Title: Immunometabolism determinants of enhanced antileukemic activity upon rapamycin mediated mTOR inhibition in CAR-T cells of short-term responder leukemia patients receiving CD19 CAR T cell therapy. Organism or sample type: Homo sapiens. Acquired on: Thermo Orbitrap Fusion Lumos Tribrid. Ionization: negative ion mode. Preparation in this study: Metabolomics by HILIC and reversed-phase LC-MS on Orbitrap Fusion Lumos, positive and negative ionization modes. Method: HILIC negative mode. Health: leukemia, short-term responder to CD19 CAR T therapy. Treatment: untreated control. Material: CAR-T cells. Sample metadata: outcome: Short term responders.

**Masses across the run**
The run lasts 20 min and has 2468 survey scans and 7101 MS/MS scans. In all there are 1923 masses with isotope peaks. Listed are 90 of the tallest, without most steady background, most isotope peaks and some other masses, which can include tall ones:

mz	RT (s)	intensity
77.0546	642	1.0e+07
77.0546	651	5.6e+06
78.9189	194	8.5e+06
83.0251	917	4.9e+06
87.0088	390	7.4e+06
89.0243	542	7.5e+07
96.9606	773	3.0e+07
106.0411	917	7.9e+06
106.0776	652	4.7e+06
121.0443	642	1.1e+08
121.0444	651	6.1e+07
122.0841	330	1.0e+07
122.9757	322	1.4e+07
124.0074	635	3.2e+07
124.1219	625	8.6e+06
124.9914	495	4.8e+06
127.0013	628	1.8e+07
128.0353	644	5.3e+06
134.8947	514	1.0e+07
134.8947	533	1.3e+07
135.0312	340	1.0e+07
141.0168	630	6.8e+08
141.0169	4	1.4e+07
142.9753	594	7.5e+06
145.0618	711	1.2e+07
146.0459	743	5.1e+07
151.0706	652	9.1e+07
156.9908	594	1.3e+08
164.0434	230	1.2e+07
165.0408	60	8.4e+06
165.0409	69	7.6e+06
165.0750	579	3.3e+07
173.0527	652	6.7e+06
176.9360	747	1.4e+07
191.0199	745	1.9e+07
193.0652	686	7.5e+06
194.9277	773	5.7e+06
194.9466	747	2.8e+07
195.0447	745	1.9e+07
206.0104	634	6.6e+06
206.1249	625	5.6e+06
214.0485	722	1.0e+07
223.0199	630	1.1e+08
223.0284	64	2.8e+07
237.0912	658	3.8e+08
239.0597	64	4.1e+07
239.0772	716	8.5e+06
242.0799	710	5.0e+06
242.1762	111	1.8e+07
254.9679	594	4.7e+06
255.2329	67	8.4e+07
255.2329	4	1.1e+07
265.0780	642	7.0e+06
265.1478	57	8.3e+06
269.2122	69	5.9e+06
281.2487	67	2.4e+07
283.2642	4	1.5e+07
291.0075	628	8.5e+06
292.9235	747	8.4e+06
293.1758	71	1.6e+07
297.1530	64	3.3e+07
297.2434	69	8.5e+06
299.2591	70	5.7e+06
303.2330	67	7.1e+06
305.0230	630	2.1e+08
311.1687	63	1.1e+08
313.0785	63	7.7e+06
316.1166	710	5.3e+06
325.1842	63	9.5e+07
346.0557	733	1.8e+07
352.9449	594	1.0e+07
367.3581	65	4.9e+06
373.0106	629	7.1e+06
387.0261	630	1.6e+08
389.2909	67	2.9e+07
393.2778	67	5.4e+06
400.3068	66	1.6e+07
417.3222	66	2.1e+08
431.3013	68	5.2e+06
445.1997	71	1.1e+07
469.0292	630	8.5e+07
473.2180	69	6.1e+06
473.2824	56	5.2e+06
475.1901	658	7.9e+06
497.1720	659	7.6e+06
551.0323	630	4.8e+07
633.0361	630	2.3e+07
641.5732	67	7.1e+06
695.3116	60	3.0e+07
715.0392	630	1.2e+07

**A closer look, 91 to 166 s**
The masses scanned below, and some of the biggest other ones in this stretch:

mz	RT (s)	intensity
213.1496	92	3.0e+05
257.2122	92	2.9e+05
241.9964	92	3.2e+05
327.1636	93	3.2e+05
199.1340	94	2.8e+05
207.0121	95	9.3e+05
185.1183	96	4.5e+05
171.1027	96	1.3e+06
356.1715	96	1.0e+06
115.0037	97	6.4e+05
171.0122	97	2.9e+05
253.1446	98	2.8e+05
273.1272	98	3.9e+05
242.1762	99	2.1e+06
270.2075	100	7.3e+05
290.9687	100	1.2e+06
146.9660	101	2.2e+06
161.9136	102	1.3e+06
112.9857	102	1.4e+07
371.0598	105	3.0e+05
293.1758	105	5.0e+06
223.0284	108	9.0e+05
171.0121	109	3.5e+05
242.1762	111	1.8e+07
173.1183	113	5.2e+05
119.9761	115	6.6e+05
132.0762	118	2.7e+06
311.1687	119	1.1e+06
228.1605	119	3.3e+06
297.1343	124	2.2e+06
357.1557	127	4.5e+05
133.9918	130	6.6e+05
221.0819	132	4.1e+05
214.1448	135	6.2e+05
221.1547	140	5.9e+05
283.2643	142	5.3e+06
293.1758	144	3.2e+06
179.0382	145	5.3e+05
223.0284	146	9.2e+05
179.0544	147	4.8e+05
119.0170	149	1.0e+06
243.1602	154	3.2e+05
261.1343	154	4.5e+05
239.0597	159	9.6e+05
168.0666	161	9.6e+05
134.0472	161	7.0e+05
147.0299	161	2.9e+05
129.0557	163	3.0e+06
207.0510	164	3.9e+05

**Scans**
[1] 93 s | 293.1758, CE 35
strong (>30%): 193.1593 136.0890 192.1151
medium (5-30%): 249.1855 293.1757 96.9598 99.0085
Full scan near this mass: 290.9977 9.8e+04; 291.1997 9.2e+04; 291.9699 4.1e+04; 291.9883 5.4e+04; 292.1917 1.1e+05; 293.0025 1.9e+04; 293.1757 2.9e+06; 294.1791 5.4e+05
The ion is C17H25O4-.
Peak assignments: m/z 99.0085 C4H3O3- | m/z 136.0890 C9H12O-• | m/z 192.1151 C12H16O2-• | m/z 193.1593 C13H21O- | m/z 249.1855 C16H25O2- | m/z 293.1757 C17H25O4- precursor

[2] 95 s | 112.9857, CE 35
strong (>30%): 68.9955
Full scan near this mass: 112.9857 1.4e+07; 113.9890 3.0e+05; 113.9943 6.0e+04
The ion is C2F3O2-. Class: Carboxylic acids and derivatives. May be an in-source fragment.
Peak assignments: m/z 68.9955 CF3-

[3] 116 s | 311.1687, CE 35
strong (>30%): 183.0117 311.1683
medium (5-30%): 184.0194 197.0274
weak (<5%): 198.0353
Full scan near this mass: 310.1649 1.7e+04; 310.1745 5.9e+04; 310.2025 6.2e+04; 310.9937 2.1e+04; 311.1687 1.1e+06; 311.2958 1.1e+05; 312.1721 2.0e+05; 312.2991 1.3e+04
Ion C17H27O3S-, likely [M-H]- of C17H28O3S; structure open. Class: Benzene and substituted derivatives.
Peak assignments: m/z 183.0117 C8H7O3S- | m/z 184.0194 C8H8O3S-• | m/z 197.0274 C9H9O3S- | m/z 311.1683 C17H27O3S- precursor
Chance of each structure for C17H28O3S [M-H]-: 13% 4-undecan-3-ylbenzenesulfonic acid, CCCCCCCCC(CC)c1ccc(S(=O)(=O)O)cc1 | 11% 4-undecan-6-ylbenzenesulfonic acid, CCCCCC(CCCCC)c1ccc(S(=O)(=O)O)cc1 | 7% C11-LAS, CCCCCCC(CCCC)c1ccc(S(=O)(=O)O)cc1 | 7% 4-undecan-2-ylbenzenesulfonic acid, CCCCCCCCCC(C)c1ccc(S(=O)(=O)O)cc1 | 62% none of these

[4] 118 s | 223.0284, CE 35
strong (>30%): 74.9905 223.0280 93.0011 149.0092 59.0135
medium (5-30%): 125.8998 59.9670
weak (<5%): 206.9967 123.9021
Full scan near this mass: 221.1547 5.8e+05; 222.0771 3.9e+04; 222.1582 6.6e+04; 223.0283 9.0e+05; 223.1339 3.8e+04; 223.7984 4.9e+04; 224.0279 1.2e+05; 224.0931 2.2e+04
Candidate ion formulas, none certain: C7H11O6S-, score 0.89. Top candidate: [M-H]- of C7H12O6S. Assuming C7H11O6S-: assigned ions: 206.9967 C6H7O6S-, 149.0092 C4H5O6-, 93.0011 C2H5O2S-, 74.9905 C2H3OS-, 59.0135 C2H3O2-.

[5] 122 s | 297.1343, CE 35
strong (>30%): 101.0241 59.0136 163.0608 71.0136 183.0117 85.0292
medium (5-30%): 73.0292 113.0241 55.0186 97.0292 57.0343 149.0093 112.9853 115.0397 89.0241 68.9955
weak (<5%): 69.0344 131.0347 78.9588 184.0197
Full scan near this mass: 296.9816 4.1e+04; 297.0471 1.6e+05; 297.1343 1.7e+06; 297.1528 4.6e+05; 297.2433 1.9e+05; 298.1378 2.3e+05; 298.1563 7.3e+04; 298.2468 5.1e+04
Ion C15H21O6-, likely [M-H]- of C15H22O6; structure open.
Peak assignments: m/z 55.0186 C3H3O- | m/z 57.0343 C3H5O- | m/z 59.0136 C2H3O2- | m/z 69.0344 C4H5O- | m/z 71.0136 C3H3O2- | m/z 73.0292 C3H5O2- | m/z 85.0292 C4H5O2- | m/z 89.0241 C3H5O3- | m/z 97.0292 C5H5O2- | m/z 101.0241 C4H5O3- | m/z 113.0241 C5H5O3- | m/z 115.0397 C5H7O3- | m/z 131.0347 C5H7O4- | m/z 149.0093 C4H5O6- | m/z 163.0608 C6H11O5-

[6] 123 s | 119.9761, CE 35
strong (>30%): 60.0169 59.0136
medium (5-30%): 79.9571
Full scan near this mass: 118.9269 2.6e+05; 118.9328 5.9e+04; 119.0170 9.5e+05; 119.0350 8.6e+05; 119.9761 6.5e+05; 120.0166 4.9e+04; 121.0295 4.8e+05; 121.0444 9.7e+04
Tentative composition C2H2NO3S-. Some main peaks are unassigned, so the spectrum may be mixed.

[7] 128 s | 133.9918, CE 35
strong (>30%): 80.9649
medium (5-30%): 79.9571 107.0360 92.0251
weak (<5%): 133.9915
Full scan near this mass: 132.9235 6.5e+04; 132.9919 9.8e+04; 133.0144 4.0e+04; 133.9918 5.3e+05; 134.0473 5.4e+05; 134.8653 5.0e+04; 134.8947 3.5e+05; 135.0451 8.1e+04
[M-H]- of C3H5NO3S, probably 2-cyanoethanesulfonic acid, N#CCCS(=O)(=O)O. Class: Organic sulfonic acids and derivatives. The spectrum may be mixed.
Peak assignments: m/z 80.9649 HO3S- | m/z 133.9915 C3H4NO3S- precursor
Chance of each structure for C3H5NO3S [M-H]-: 78% 2-cyanoethanesulfonic acid, N#CCCS(=O)(=O)O | 22% none of these

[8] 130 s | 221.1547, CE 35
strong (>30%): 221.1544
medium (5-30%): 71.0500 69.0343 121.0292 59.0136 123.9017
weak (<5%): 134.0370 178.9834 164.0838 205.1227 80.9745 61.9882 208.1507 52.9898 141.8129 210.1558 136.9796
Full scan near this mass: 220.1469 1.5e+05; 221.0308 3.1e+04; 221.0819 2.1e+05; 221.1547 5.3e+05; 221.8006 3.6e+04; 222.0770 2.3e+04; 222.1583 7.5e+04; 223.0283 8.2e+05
The ion is C14H21O2-.
Peak assignments: m/z 59.0136 C2H3O2- | m/z 69.0343 C4H5O- | m/z 71.0500 C4H7O- | m/z 121.0292 C7H5O2- | m/z 164.0838 C10H12O2-• | m/z 205.1227 C13H17O2- | m/z 221.1544 C14H21O2- precursor

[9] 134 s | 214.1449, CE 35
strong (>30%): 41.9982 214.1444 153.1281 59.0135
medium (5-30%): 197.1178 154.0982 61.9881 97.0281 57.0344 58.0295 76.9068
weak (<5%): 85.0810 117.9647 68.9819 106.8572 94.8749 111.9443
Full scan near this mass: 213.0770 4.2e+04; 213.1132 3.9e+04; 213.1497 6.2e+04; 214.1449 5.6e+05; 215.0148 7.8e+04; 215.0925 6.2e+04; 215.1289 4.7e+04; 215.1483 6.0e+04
Ion C11H20NO3-, likely [M-H]- of C11H21NO3; structure open. Class: Fatty Acyls.
Peak assignments: m/z 41.9982 CNO- | m/z 57.0344 C3H5O- | m/z 58.0295 C2H4NO- | m/z 59.0135 C2H3O2- | m/z 153.1281 C10H17O- | m/z 197.1178 C11H17O3- | m/z 214.1444 C11H20NO3- precursor
Chance of each structure for C11H21NO3 [M-H]-: 15% 11-amino-11-oxoundecanoic acid, NC(=O)CCCCCCCCCC(=O)O (in silico) | 4% N-hydroxy-10-oxoundecanamide, CC(=O)CCCCCCCCC(=O)NO | 81% none of these

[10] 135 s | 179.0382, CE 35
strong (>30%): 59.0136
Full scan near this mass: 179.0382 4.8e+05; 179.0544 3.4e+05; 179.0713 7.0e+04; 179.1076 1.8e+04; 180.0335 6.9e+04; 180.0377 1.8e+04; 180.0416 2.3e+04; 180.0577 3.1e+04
Ion C6H11O4S-; neutral C6H12O4S, RDBE 1; structure open.
Peak assignments: m/z 59.0136 C2H3O2-

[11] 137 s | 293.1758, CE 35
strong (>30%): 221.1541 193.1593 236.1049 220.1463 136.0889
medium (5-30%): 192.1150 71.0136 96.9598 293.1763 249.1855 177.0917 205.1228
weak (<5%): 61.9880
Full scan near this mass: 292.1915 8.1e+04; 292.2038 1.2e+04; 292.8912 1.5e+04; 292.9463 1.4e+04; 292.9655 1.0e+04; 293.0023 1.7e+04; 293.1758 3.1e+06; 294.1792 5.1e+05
Precursor ion composition C17H25O4-; no structure assigned.
Peak assignments: m/z 71.0136 C3H3O2- | m/z 136.0889 C9H12O-• | m/z 177.0917 C11H13O2- | m/z 192.1150 C12H16O2-• | m/z 193.1593 C13H21O- | m/z 205.1228 C13H17O2- | m/z 220.1463 C14H20O2-• | m/z 221.1541 C14H21O2- | m/z 236.1049 C13H16O4-• | m/z 249.1855 C16H25O2- | m/z 293.1763 C17H25O4- precursor

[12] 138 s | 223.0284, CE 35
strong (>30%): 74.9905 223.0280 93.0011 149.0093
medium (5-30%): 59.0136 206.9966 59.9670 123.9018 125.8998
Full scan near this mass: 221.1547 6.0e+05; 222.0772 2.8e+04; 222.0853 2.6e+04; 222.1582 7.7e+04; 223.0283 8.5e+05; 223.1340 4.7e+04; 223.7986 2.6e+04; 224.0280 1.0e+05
Candidate ion formulas, none certain: C7H11O6S-, score 0.90. Top candidate: [M-H]- of C7H12O6S. Assuming C7H11O6S-: fragments: 206.9966 C6H7O6S-, 149.0093 C4H5O6-, 93.0011 C2H5O2S-, 74.9905 C2H3OS-, 59.0136 C2H3O2-.

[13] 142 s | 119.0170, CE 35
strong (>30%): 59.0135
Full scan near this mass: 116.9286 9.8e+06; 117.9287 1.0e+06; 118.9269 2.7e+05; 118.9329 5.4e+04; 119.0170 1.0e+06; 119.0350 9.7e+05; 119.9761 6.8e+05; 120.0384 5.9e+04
Tentative composition C4H7O2S-. Another ion of the same compound would help confirm this. The spectrum may be mixed.
Peak assignments: m/z 59.0135 C2H3O2-

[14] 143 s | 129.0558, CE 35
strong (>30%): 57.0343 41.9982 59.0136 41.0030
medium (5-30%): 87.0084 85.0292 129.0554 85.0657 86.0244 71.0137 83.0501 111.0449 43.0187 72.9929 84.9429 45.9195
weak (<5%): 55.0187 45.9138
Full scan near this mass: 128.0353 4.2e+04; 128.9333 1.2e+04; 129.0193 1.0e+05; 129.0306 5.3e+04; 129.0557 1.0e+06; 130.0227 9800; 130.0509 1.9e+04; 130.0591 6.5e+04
The ion is C6H9O3-.
Peak assignments: m/z 41.0030 C2HO- | m/z 43.0187 C2H3O- | m/z 55.0187 C3H3O- | m/z 57.0343 C3H5O- | m/z 59.0136 C2H3O2- | m/z 71.0137 C3H3O2- | m/z 72.9929 C2HO3- | m/z 83.0501 C5H7O- | m/z 85.0292 C4H5O2- | m/z 85.0657 C5H9O- | m/z 87.0084 C3H3O3- | m/z 111.0449 C6H7O2- | m/z 129.0554 C6H9O3- precursor

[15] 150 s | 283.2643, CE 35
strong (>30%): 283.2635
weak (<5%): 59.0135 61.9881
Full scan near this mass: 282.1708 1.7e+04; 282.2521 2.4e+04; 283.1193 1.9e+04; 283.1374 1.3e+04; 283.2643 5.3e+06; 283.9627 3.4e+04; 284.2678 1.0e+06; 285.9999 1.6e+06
The ion is C18H35O2-.
Peak assignments: m/z 59.0135 C2H3O2- | m/z 283.2635 C18H35O2- precursor

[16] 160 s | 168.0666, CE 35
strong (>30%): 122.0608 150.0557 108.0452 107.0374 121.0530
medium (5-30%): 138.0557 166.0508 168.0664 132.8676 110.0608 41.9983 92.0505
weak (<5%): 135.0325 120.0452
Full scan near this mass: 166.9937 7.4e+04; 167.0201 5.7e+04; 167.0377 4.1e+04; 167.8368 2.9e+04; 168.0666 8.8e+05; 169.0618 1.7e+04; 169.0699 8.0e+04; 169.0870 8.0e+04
C8H11NO3, seen as [M-H]-. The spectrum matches pyridoxine, Cc1ncc(CO)c(CO)c1O (MSI level 2). (Pyridines and derivatives).
Peak assignments: m/z 92.0505 C6H6N- | m/z 107.0374 C6H5NO-• | m/z 108.0452 C6H6NO- | m/z 110.0608 C6H8NO- | m/z 120.0452 C7H6NO- | m/z 121.0530 C7H7NO-• | m/z 122.0608 C7H8NO- | m/z 138.0557 C7H8NO2- | m/z 150.0557 C8H8NO2- | m/z 168.0664 C8H10NO3- precursor

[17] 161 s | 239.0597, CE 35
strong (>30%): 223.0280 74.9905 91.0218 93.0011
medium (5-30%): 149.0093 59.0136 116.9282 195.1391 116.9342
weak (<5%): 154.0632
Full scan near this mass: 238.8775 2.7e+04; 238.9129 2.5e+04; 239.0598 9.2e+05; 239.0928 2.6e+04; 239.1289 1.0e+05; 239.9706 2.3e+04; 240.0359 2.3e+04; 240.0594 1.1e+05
Precursor loses C6H10O4 to 93.0011. Candidate ion formulas, none certain: C8H15O6S-, score 0.84. Top candidate: [M-H]- of C8H16O6S. Assuming C8H15O6S-: assigned product ions: 223.0280 C7H11O6S-, 149.0093 C4H5O6-, 93.0011 C2H5O2S-, 91.0218 C3H7OS-, 74.9905 C2H3OS-, 59.0136 C2H3O2-.

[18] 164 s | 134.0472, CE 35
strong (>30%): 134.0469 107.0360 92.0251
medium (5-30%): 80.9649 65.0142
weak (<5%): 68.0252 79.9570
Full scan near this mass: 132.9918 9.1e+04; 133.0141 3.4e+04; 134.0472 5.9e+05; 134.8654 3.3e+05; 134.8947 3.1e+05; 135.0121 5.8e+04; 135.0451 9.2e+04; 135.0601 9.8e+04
Putatively Adenine (C5H5N5, [M-H]-): Nc1ncnc2[nH]cnc12. (Imidazopyrimidines).
Peak assignments: m/z 65.0142 C3HN2- | m/z 92.0251 C4H2N3- | m/z 107.0360 C4H3N4- | m/z 134.0469 C5H4N5- precursor

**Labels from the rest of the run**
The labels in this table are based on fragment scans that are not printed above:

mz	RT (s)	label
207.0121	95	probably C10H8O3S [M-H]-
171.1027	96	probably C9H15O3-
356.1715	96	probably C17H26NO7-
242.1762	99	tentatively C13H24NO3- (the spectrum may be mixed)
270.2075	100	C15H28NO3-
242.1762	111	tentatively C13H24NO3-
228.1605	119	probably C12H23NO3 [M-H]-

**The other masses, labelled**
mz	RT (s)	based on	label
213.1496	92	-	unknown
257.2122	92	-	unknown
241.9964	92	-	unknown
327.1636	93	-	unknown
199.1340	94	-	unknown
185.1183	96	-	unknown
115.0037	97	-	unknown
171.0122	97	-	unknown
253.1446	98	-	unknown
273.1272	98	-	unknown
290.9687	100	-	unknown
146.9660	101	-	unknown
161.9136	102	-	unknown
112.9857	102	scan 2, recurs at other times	C2F3O2- (perhaps background, or a peak's tail)
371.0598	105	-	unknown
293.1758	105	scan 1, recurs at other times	C17H25O4- (perhaps background, or a peak's tail)
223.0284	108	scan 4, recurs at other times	unknown (perhaps background, or a peak's tail)
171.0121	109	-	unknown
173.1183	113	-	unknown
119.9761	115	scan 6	tentatively C2H2NO3S- (the spectrum may be mixed)
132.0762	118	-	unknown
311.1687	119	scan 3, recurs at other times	probably C17H28O3S [M-H]- (perhaps background, or a peak's tail)
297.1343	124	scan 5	probably C15H22O6 [M-H]-
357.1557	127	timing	probably [M+CH3COO]- of the molecule that gives 297.1343 (C15H22O6)
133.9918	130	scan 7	likely 2-cyanoethanesulfonic acid, C3H5NO3S [M-H]- (the spectrum may be mixed)
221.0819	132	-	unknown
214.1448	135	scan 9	probably C11H21NO3 [M-H]-
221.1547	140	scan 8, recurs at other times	C14H21O2- (perhaps background, or a peak's tail)
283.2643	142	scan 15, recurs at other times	C18H35O2- (perhaps background, or a peak's tail)
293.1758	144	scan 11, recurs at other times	C17H25O4- (perhaps background, or a peak's tail)
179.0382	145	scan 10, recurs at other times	C6H11O4S- (perhaps background, or a peak's tail)
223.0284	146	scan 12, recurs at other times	unknown (perhaps background, or a peak's tail)
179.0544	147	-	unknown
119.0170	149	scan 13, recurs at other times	tentatively C4H7O2S- (the spectrum may be mixed) (perhaps background, or a peak's tail)
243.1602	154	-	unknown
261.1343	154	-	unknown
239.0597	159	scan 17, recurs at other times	unknown (perhaps background, or a peak's tail)
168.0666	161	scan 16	putatively pyridoxine, C8H11NO3 [M-H]-
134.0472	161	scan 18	putatively Adenine, C5H5N5 [M-H]-
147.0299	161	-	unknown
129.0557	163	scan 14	C6H9O3-
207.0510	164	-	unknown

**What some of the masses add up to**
- At 124 s, 2 masses probably come from one molecule, C15H22O6: 297.1343 [M-H]- and 357.1557 [M+CH3COO]-.